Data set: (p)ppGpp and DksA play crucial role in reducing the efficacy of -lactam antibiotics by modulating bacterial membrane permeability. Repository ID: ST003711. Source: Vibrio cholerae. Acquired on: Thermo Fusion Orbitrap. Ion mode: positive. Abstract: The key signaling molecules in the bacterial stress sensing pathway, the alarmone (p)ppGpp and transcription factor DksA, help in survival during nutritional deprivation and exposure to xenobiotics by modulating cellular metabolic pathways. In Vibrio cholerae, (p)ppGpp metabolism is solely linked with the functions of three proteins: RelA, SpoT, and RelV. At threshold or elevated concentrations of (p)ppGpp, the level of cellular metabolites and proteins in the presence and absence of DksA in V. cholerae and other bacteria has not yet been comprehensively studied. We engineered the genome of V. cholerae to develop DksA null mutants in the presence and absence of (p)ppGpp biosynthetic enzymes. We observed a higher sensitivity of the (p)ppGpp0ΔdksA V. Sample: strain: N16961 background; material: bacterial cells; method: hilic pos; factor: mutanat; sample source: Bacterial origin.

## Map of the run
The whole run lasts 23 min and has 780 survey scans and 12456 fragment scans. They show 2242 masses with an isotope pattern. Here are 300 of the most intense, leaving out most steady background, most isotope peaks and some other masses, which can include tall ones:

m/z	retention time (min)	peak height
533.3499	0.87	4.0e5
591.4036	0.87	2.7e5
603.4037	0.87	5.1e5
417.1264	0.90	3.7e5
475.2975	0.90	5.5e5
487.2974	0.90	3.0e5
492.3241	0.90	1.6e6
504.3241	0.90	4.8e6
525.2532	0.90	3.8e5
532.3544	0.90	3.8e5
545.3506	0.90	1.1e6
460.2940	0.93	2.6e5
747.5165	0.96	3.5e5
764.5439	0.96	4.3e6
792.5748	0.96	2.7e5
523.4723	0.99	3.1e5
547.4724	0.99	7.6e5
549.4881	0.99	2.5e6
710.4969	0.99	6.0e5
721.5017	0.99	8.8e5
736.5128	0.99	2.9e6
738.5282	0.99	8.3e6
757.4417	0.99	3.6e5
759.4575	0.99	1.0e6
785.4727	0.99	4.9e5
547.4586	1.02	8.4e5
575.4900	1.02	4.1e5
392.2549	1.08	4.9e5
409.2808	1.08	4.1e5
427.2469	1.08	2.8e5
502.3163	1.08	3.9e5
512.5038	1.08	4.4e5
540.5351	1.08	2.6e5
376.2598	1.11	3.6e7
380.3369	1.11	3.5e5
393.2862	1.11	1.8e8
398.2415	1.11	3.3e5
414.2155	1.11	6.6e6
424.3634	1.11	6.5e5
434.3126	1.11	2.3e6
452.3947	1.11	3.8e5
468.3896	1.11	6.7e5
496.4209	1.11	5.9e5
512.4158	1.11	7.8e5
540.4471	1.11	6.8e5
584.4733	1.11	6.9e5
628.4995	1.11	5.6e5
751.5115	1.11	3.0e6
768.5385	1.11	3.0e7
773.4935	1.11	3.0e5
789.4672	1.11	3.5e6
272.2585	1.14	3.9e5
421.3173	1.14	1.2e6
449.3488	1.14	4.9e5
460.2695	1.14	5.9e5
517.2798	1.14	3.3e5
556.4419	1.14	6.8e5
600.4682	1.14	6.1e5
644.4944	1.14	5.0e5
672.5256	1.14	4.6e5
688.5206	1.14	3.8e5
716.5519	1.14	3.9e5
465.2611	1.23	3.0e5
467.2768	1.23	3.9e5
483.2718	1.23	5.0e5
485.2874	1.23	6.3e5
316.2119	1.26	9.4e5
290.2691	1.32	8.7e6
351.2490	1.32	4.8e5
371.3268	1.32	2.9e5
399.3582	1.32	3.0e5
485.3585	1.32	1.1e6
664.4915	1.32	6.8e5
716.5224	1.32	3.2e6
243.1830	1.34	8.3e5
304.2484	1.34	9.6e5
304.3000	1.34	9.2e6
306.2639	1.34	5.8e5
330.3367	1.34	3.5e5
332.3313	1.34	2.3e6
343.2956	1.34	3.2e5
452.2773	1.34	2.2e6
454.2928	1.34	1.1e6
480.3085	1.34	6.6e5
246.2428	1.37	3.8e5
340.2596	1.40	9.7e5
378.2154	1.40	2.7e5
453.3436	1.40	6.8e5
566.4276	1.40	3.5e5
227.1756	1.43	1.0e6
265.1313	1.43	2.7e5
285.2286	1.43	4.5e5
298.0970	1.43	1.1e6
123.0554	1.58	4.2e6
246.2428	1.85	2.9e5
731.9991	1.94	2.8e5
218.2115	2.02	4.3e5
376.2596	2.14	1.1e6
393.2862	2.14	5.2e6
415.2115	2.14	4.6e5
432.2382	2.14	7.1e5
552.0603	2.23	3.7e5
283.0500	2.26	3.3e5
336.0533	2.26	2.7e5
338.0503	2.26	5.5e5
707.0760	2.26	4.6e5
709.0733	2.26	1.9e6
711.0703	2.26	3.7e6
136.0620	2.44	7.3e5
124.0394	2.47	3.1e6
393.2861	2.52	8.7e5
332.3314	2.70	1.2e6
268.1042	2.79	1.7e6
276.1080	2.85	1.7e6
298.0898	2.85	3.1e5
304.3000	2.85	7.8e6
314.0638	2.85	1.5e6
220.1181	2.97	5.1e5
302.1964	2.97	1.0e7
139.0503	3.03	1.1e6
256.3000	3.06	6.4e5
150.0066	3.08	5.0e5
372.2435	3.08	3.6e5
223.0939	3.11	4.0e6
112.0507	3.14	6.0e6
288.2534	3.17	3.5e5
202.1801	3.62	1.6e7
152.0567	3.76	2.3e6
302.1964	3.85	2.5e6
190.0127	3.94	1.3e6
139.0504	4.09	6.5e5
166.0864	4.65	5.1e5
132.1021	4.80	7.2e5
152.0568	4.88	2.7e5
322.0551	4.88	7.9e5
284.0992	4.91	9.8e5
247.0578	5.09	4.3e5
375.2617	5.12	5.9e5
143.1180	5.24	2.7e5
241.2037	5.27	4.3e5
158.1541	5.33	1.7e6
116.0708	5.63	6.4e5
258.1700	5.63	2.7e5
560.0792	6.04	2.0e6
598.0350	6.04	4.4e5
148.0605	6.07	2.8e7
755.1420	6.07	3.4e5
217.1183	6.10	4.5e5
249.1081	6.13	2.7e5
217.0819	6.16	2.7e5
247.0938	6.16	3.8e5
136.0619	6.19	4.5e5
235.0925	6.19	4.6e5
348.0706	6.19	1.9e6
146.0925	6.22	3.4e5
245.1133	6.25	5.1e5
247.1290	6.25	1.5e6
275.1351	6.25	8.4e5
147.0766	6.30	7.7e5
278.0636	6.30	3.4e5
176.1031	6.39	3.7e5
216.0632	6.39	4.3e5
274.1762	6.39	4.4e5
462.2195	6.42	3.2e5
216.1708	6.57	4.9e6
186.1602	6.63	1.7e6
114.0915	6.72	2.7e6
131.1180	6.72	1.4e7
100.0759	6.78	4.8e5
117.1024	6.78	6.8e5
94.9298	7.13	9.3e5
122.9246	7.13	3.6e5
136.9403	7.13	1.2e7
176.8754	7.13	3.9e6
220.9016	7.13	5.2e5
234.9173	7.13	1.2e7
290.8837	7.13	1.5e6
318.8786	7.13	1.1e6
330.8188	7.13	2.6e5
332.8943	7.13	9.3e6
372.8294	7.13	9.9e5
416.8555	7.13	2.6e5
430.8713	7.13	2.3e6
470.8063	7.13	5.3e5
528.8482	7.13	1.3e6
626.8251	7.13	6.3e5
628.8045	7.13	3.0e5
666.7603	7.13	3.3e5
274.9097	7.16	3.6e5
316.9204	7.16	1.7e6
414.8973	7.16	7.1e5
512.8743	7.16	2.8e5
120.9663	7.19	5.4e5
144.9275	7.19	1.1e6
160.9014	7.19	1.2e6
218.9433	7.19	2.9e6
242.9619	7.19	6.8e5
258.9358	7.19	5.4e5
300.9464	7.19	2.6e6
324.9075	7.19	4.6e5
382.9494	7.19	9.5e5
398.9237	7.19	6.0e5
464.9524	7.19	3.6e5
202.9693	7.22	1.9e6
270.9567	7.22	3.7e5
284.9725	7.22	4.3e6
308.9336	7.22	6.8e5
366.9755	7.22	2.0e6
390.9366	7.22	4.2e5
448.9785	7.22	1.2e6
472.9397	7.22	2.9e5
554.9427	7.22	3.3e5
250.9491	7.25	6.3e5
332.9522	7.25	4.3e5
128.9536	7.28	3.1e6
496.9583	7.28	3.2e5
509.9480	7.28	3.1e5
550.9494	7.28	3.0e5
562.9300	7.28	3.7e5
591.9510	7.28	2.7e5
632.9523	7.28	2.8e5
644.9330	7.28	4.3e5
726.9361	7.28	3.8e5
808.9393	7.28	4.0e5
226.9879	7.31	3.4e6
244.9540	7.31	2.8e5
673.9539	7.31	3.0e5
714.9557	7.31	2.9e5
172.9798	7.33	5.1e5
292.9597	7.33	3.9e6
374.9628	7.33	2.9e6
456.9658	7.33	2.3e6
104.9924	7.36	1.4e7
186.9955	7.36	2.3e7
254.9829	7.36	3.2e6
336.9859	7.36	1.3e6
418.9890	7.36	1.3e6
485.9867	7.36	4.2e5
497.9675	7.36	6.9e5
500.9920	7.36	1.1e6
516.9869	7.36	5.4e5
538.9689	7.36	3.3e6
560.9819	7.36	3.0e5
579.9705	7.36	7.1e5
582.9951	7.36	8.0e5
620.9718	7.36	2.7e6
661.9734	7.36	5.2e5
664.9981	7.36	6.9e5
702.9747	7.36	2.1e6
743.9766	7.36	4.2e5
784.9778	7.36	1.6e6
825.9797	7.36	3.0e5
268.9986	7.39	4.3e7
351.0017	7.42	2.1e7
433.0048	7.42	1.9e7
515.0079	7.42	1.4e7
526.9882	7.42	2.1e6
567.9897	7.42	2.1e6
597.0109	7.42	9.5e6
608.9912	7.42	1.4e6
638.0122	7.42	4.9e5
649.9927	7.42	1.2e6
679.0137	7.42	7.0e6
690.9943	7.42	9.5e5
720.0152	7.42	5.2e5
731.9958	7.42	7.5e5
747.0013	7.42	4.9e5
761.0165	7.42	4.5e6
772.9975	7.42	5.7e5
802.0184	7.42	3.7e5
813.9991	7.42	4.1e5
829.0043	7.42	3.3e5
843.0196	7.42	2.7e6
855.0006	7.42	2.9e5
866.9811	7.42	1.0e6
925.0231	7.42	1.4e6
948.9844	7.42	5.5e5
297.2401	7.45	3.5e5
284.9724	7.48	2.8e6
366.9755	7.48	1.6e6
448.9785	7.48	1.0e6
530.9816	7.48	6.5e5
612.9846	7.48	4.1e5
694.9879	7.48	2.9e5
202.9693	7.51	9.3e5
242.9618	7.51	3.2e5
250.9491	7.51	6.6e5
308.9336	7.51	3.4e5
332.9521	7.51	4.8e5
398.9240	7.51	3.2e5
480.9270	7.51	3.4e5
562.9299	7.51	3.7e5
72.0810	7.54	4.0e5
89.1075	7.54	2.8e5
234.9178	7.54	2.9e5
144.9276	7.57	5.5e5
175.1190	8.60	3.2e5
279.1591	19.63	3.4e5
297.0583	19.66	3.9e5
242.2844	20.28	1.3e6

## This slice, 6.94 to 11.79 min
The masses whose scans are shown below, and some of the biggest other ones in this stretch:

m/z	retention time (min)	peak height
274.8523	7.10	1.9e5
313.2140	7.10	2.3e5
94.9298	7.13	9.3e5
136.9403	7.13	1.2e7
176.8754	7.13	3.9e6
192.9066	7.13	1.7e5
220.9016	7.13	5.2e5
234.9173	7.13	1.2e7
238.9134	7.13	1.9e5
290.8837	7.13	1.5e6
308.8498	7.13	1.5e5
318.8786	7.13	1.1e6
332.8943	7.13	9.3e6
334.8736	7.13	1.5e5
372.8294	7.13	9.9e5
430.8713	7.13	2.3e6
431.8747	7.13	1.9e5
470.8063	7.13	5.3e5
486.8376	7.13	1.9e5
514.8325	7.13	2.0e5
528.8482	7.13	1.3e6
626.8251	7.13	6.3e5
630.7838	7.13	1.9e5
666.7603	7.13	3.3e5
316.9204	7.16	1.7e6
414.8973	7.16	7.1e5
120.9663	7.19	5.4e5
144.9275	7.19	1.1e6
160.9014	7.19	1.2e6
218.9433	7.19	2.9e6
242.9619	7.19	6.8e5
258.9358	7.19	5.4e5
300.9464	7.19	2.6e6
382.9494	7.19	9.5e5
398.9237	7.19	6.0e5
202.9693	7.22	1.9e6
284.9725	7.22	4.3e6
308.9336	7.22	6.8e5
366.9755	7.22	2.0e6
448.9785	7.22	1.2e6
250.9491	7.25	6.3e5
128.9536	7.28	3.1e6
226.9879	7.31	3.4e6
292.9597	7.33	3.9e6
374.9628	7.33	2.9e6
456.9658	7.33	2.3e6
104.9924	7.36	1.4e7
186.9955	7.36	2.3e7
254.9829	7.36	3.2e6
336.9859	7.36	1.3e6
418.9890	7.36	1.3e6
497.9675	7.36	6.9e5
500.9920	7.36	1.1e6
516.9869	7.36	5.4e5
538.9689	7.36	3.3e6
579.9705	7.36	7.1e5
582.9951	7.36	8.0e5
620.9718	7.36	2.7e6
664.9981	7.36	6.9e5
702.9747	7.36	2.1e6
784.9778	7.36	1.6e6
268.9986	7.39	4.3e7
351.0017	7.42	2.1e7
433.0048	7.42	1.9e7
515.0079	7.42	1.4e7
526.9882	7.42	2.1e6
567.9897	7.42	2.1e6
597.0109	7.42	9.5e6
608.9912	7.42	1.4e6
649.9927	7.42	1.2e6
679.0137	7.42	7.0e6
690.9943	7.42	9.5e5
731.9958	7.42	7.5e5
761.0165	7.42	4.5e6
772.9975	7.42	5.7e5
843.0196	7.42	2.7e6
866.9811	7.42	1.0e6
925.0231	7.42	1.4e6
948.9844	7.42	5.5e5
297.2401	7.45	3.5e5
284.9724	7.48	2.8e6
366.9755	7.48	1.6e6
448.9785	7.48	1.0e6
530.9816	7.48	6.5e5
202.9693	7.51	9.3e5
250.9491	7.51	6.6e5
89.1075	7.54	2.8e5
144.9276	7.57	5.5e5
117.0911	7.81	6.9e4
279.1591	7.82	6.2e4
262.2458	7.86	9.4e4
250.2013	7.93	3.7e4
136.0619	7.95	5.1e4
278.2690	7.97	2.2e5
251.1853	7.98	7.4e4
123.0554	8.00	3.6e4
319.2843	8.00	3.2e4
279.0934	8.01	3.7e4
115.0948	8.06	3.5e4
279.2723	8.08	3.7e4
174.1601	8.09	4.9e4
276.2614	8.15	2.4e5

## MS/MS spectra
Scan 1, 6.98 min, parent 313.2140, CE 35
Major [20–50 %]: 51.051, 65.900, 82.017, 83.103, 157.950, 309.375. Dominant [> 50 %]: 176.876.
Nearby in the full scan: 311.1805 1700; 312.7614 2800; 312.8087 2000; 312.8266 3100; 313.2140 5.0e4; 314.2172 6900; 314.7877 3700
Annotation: Composition C16H34KO3+; not identified further. This ion alone may not settle the call. Much of the strong signal is not assigned to this ion.

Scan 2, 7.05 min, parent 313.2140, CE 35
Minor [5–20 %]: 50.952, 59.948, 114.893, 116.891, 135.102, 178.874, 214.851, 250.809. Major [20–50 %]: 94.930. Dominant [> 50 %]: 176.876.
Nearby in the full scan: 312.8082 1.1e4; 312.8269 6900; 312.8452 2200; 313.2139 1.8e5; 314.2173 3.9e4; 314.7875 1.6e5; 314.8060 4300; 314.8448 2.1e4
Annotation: Best ion formula, uncertain: C16H34KO3+. This ion alone may not settle the call. Much of the strong signal is not assigned to this ion.

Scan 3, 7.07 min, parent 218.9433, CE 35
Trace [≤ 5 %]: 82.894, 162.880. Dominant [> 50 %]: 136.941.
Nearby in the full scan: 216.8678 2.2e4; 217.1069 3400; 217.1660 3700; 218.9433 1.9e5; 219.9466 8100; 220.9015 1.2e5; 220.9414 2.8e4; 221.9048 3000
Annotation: Likely inorganic or metal-containing ion. Confidence 0.65.

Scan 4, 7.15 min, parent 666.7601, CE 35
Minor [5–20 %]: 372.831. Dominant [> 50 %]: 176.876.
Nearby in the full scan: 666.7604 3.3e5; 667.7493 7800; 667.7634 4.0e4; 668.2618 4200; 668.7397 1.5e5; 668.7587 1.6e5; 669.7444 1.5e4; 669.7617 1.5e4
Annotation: Likely inorganic or metal-containing ion. Confidence 0.80.

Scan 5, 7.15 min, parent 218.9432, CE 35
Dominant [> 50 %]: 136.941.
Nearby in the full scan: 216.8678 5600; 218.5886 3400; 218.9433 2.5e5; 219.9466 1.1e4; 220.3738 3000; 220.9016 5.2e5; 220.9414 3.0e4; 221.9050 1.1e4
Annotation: Likely inorganic or metal-containing ion. Confidence 0.65.

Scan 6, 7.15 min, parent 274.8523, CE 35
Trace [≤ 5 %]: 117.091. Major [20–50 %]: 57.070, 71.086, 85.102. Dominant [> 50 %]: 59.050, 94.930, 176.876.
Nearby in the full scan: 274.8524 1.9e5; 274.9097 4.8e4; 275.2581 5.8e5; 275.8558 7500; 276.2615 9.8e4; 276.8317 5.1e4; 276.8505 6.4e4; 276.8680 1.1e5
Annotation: Neutral losses: H3PO4 to 176.876. Formula: undetermined. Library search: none. The spectrum may be mixed.

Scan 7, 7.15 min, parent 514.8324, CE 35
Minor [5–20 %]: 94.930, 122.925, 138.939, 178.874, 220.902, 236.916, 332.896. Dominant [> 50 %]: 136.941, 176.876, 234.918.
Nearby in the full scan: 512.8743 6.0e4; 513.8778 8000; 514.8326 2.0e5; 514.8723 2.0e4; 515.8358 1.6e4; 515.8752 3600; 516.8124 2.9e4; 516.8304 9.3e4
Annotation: Likely inorganic or metal-containing ion. Confidence 0.80.

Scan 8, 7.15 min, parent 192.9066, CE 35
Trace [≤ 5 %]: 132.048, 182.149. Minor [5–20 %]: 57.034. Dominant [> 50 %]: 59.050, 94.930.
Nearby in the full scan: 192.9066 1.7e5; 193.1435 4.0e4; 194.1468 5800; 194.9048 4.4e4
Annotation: Neutral losses: H3PO4 to 94.930. Formula: undetermined. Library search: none.

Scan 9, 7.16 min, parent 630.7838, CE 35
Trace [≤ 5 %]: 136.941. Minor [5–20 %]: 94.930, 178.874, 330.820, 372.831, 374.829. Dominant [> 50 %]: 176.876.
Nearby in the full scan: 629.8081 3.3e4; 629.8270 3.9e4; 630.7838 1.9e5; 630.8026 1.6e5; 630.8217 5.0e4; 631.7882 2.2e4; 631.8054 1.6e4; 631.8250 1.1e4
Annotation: Likely inorganic or metal-containing ion. Confidence 0.80. The spectrum may be mixed.

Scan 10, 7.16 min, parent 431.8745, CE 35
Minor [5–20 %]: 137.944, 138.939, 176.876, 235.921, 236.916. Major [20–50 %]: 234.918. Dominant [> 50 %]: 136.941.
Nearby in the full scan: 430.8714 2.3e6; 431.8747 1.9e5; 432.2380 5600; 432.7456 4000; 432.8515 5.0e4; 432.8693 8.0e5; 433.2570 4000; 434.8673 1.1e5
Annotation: Likely inorganic or metal-containing ion. Confidence 0.80.

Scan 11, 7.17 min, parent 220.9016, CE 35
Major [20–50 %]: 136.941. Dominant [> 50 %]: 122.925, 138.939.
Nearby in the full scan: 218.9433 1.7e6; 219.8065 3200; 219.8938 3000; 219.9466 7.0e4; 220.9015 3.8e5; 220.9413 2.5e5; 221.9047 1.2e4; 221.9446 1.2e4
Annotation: Probably not a sample metabolite as such: salt cluster ion, CH4O6PK2+. This scan alone may not settle the call. Confidence 0.93.

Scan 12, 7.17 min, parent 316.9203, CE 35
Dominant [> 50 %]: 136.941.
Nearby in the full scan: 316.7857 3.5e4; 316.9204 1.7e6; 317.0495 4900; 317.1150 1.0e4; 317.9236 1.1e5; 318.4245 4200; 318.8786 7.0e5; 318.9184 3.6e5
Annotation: Likely inorganic or metal-containing ion. Confidence 0.80.

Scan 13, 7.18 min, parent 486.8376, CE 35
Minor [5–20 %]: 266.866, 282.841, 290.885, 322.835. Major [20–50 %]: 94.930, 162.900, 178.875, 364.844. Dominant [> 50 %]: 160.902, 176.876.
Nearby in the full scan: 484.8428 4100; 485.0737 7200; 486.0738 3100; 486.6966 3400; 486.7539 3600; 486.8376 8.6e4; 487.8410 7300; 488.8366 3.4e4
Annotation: Likely inorganic or metal-containing ion. Confidence 0.80.

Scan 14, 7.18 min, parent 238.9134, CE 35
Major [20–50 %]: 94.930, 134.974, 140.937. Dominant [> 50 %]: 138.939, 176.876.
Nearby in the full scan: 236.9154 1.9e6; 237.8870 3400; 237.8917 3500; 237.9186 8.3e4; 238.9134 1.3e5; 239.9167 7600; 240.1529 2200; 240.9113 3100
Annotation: Likely inorganic or metal-containing ion. Confidence 0.80.

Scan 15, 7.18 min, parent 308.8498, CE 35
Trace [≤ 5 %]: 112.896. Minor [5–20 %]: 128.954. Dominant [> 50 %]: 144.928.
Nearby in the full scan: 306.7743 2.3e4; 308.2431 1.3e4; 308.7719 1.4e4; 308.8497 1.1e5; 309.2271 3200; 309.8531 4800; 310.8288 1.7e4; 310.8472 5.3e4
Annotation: Likely inorganic or metal-containing ion. Confidence 0.80.

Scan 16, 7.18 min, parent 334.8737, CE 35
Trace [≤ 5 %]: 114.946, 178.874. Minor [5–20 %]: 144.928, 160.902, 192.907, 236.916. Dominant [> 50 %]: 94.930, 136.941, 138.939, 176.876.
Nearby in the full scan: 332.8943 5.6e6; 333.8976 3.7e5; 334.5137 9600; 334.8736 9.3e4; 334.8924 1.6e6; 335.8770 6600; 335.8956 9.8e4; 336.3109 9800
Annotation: Likely inorganic or metal-containing ion. Confidence 0.80. The spectrum may be mixed.

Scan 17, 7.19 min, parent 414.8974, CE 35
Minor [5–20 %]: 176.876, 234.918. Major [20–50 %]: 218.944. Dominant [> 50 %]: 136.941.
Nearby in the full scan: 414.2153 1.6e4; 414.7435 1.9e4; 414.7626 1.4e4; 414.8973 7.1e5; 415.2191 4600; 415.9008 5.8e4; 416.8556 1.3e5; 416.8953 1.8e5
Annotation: Likely inorganic or metal-containing ion. This scan alone may not settle the call. Confidence 0.78.

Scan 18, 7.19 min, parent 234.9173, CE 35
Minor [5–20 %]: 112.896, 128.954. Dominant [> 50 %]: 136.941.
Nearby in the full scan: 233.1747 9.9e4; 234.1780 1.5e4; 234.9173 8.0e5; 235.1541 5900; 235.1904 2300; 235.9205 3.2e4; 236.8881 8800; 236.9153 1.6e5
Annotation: Likely inorganic or metal-containing ion. Confidence 0.80.

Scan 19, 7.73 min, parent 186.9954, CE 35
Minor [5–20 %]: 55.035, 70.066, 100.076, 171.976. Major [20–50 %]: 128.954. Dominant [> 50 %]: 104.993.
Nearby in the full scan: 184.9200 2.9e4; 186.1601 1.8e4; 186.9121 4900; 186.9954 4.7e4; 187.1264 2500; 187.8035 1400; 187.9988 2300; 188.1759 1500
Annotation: Formula: undetermined. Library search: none.

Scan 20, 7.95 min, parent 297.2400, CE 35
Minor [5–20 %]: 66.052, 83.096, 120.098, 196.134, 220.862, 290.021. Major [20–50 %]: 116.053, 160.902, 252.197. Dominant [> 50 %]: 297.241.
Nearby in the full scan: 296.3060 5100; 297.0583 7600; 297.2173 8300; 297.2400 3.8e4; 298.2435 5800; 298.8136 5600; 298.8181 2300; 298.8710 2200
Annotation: Composition C16H34NaO3+; not identified further. This ion alone may not settle the call. Much of the strong signal is not assigned to this ion.

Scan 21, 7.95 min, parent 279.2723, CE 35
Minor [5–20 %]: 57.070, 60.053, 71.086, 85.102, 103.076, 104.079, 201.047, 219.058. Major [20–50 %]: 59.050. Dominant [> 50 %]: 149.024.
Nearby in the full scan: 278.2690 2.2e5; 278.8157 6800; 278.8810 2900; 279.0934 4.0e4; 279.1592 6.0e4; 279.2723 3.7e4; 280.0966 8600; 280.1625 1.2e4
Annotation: Composition C15H36NO3+; not identified further. What was isolated is the M+1 isotope of that ion. The spectrum may be mixed.

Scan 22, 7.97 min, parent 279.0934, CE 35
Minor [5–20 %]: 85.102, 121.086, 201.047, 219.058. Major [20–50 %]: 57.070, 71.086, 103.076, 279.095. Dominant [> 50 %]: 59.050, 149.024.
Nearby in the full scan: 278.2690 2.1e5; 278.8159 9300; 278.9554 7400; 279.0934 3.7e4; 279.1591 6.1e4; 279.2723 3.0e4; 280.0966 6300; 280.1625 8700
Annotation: Best ion formula, uncertain: C18H16OP+. The spectrum may be mixed.

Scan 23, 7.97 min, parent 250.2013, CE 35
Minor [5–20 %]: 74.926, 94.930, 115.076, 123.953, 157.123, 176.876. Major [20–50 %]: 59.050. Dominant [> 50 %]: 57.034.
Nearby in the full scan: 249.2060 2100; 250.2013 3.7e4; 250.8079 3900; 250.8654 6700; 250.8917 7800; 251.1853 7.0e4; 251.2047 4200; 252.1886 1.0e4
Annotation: Best ion formula, uncertain: C12H28NO4+. Confidence 0.67.
Candidates for C12H24O4 [M+NH4]+, with the chance of each: C=CCOCC(C)OCC(C)OCC(C)O: 0.31 | 2-[2-(2-prop-2-enoxypropoxy)propoxy]propan-1-ol, C=CCOC(C)COC(C)COC(C)CO: 0.05 | other: 0.64

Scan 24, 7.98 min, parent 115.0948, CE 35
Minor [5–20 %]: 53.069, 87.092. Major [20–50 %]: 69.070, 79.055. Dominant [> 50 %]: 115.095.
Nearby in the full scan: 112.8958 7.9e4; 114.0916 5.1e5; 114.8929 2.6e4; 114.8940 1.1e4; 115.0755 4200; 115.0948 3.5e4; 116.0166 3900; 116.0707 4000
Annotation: Composition C6H12NO+; not identified further. What was isolated is the M+1 isotope of that ion. Confidence 0.98. The spectrum may be mixed.

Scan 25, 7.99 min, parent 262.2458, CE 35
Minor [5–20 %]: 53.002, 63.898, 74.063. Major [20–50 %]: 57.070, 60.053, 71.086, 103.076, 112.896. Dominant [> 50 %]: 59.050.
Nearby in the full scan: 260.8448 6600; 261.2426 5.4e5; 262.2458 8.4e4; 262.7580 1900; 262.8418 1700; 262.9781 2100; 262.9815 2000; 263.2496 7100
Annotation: C15H33O3+; most likely C15H32O3 as [M+H]+. No structure assigned. Confidence 0.90. Likely class: Organooxygen compounds. What was isolated is the M+1 isotope of that ion.

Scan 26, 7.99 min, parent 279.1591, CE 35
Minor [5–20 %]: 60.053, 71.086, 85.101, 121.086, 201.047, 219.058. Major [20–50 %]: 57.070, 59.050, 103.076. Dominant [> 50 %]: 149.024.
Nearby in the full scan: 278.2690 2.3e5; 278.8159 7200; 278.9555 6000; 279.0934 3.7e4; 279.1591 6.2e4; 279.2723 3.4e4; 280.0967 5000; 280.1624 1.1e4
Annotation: C16H23O4+; most likely C16H22O4 as [M+H]+. No structure assigned. Confidence 0.82. Likely class: Benzene and substituted derivatives. The spectrum may be mixed.
Candidates for C16H22O4 [M+H]+, with the chance of each: Octyl hydrogen phthalate, CCCCCCCCOC(=O)c1ccccc1C(=O)O: 0.16 | Diisobutyl phthalate, CC(C)COC(=O)c1ccccc1C(=O)OCC(C)C: 0.04 | Dibutyl phthalate, CCCCOC(=O)c1ccccc1C(=O)OCCCC: 0.04 | other: 0.76

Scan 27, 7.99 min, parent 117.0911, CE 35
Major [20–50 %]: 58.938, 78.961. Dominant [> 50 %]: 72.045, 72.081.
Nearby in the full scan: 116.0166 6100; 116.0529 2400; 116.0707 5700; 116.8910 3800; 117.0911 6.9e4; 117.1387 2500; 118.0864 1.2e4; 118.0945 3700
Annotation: Composition C6H13O2+; not identified further. Possibly formed in the source. Much of the strong signal is not assigned to this ion.

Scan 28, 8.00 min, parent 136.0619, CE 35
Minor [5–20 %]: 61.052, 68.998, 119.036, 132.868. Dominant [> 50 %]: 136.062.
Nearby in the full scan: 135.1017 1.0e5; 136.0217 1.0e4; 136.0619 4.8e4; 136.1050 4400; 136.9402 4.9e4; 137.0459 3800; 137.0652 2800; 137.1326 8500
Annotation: Neutral losses: NH3 to 119.036. Composition C5H6N5+; not identified further.

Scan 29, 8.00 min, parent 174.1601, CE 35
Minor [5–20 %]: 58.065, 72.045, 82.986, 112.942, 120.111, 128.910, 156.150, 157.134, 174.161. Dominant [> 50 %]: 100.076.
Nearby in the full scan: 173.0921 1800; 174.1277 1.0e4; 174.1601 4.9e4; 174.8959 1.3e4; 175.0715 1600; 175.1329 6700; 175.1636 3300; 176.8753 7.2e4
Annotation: Neutral losses: NH3 to 157.134. Tentatively N-[3-(3-aminopropylamino)propyl]acetamide, CC(=O)NCCCNCCCN (C8H19N3O, [M+H]+). Confidence 0.51. Likely class: Carboxylic acids and derivatives.
Candidates for C8H19N3O [M+H]+, with the chance of each: N-[3-(3-aminopropylamino)propyl]acetamide, CC(=O)NCCCNCCCN: 0.51 | other: 0.49

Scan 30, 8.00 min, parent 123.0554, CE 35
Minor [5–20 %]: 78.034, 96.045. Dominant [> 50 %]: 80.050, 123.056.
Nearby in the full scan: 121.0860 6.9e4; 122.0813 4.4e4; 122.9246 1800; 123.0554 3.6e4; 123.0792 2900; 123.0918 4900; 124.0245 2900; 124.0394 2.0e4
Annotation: Neutral losses: HCN to 96.045, HNCO to 80.050, CH3NO to 78.034. Likely Nicotinamide, NC(=O)c1cccnc1 or a close isomer (C6H6N2O, [M+H]+). Confidence 0.73. Likely class: Pyridines and derivatives.
Candidates for C6H6N2O [M+H]+, with the chance of each: Nicotinamide, NC(=O)c1cccnc1: 0.45 | other: 0.55

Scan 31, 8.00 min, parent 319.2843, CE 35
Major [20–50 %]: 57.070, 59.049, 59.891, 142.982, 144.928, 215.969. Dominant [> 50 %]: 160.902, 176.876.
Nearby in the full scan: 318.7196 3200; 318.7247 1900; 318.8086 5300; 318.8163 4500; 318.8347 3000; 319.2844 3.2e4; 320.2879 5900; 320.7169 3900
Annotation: Best ion formula, uncertain: C18H39O4+. This ion alone may not settle the call. Much of the strong signal is not assigned to this ion.

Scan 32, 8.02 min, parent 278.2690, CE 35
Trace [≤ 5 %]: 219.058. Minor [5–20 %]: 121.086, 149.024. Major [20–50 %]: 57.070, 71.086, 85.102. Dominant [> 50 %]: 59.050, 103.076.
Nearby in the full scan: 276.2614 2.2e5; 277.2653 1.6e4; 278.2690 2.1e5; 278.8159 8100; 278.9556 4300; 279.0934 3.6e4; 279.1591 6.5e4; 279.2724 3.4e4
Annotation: [M+NH4]+ of C15H32O3; a weak lead is 1-[2-(2-methoxyethoxy)ethoxy]decane, CCCCCCCCCCOCCOCCOC or something close to it. Confidence 0.52. Likely class: Organooxygen compounds.

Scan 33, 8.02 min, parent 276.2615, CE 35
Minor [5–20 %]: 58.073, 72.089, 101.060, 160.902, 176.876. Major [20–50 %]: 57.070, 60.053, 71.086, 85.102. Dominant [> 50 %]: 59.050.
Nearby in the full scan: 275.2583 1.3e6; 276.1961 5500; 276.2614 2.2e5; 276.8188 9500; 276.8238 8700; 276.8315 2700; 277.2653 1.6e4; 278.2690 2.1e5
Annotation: C16H35O3+; most likely C16H34O3 as [M+H]+. No structure assigned. What was isolated is the M+1 isotope of that ion. Confidence 0.92.

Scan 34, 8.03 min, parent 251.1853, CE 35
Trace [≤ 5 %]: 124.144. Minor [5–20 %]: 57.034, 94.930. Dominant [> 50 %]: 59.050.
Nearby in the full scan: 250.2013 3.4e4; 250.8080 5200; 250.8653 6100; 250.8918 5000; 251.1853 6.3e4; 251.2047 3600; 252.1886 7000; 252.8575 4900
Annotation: [M+H]+ of C12H26O5, probably Tetrapropylene glycol, CC(O)COC(C)COC(C)COC(C)CO. Confidence 0.71. Likely class: Organooxygen compounds.
Candidates for C12H26O5 [M+H]+, with the chance of each: Tetrapropylene glycol, CC(O)COC(C)COC(C)COC(C)CO: 0.71 | CC(O)COC(C)COCC(C)OCC(C)O: 0.05 | other: 0.24

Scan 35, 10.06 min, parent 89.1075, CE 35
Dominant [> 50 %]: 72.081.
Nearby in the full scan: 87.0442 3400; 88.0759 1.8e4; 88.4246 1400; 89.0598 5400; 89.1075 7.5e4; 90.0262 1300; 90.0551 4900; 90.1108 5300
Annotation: Neutral losses: NH3 to 72.081. [M+H]+ of C4H12N2, probably Putrescine, NCCCCN. Confidence 0.89. Likely class: Organonitrogen compounds. This scan alone may not settle the call.
Candidates for C4H12N2 [M+H]+, with the chance of each: Putrescine, NCCCCN: 0.89 | other: 0.11

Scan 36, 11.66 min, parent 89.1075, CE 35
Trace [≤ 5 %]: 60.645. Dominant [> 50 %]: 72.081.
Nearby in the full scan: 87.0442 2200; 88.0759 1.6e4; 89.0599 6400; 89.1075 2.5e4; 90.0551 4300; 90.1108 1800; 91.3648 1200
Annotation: Neutral losses: NH3 to 72.081. C4H13N2+; most likely C4H12N2 as [M+H]+. No structure assigned. Confidence 0.80. Likely class: Organonitrogen compounds. This scan alone may not settle the call.
Candidates for C4H12N2 [M+H]+, with the chance of each: Putrescine, NCCCCN: 0.33 | 1,1-Dimethylethylenediamine, CN(C)CCN: 0.04 | N-Ethylethylenediamine, CCNCCN: 0.04 | other: 0.59

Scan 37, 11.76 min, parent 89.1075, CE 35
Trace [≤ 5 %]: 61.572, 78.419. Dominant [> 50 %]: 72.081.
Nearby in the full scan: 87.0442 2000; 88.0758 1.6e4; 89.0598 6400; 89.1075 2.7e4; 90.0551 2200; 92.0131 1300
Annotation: Neutral losses: NH3 to 72.081. C4H13N2+; most likely C4H12N2 as [M+H]+. No structure assigned. Confidence 0.78. Likely class: Organonitrogen compounds. This scan alone may not settle the call.
Candidates for C4H12N2 [M+H]+, with the chance of each: Putrescine, NCCCCN: 0.33 | 1,1-Dimethylethylenediamine, CN(C)CCN: 0.04 | N-Ethylethylenediamine, CCNCCN: 0.04 | other: 0.59

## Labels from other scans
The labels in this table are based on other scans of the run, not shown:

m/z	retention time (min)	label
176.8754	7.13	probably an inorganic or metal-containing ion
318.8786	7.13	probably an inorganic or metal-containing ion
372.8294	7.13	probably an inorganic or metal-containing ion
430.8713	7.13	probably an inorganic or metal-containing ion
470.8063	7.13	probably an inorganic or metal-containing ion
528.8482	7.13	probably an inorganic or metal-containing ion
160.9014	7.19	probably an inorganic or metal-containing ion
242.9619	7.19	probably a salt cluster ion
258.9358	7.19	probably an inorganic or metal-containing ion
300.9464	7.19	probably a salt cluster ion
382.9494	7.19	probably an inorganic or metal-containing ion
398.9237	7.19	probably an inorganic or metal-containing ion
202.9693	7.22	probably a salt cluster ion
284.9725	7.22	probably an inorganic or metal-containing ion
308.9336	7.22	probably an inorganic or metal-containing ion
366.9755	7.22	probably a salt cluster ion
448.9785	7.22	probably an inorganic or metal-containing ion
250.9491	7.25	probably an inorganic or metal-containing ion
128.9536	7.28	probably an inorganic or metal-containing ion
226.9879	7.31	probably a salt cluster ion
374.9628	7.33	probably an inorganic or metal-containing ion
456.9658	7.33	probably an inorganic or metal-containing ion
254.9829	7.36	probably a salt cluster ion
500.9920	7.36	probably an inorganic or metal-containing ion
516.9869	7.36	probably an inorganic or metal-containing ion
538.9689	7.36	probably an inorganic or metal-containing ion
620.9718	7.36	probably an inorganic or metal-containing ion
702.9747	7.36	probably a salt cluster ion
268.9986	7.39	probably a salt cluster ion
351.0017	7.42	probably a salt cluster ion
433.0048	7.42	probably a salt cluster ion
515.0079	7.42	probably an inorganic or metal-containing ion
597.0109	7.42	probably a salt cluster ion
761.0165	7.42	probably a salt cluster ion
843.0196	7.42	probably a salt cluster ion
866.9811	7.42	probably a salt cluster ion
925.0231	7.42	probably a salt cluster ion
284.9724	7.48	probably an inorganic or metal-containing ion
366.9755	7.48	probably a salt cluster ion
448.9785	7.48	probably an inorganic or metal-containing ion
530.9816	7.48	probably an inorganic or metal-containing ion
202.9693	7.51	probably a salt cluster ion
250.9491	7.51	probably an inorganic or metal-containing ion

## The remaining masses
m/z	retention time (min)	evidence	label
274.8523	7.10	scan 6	unlabelled
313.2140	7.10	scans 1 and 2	probably C16H34KO3+ (the spectrum may be mixed)
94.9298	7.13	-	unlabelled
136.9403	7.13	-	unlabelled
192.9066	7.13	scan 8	unlabelled
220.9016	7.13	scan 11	probably a salt cluster ion
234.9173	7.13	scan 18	probably an inorganic or metal-containing ion
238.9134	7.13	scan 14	probably an inorganic or metal-containing ion
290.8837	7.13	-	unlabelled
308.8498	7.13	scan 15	probably an inorganic or metal-containing ion
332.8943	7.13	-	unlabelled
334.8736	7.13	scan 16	probably an inorganic or metal-containing ion
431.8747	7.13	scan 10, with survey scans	probably an isotope peak of 430.8713
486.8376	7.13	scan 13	probably an inorganic or metal-containing ion
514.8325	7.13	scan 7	probably an inorganic or metal-containing ion
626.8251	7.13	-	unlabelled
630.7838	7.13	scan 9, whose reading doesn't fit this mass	unlabelled
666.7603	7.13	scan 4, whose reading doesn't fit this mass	unlabelled
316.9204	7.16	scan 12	probably an inorganic or metal-containing ion
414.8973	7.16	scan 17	probably an inorganic or metal-containing ion
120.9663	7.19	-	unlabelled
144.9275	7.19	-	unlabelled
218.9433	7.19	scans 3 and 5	probably an inorganic or metal-containing ion
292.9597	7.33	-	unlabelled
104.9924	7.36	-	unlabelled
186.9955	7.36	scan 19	unlabelled
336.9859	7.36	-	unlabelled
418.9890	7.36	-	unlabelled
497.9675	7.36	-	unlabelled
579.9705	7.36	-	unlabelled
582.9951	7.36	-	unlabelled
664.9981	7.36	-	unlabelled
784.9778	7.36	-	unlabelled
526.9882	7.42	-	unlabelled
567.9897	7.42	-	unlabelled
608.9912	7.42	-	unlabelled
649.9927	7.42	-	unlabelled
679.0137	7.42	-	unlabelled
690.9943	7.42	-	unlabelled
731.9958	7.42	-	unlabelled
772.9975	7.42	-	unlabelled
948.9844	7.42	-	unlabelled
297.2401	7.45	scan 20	probably C16H34NaO3+ (the spectrum may be mixed)
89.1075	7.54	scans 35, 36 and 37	likely Putrescine, C4H12N2 [M+H]+
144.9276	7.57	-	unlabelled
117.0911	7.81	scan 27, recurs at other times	probably C6H13O2+ (the spectrum may be mixed) (perhaps background, or a peak's tail)
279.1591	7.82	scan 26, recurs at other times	probably C16H22O4 [M+H]+ (the spectrum may be mixed) (perhaps background, or a peak's tail)
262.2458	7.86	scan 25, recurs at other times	perhaps an isotope peak of C15H33O3+ (perhaps background, or a peak's tail)
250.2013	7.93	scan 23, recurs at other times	tentatively C12H28NO4+ (perhaps background, or a peak's tail)
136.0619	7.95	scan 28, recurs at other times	probably C5H6N5+ (perhaps background, or a peak's tail)
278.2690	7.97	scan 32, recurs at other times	tentatively 1-[2-(2-methoxyethoxy)ethoxy]decane or an isomer, C15H32O3 [M+NH4]+, usually a lab contaminant (perhaps background, or a peak's tail)
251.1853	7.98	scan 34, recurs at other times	likely Tetrapropylene glycol, C12H26O5 [M+H]+, usually a lab contaminant (perhaps background, or a peak's tail)
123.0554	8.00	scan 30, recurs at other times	likely Nicotinamide or an isomer, C6H6N2O [M+H]+ (perhaps background, or a peak's tail)
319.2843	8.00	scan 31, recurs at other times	tentatively C18H39O4+ (the spectrum may be mixed) (perhaps background, or a peak's tail)
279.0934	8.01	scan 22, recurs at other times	tentatively C18H16OP+ (the spectrum may be mixed) (perhaps background, or a peak's tail)
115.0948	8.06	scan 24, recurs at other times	perhaps an isotope peak of C6H12NO+ (perhaps background, or a peak's tail)
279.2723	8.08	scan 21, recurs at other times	perhaps an isotope peak of C15H36NO3+ (perhaps background, or a peak's tail)
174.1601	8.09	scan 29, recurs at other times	tentatively N-[3-(3-aminopropylamino)propyl]acetamide, C8H19N3O [M+H]+ (perhaps background, or a peak's tail)
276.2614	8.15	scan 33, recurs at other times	perhaps an isotope peak of C16H35O3+ (perhaps background, or a peak's tail)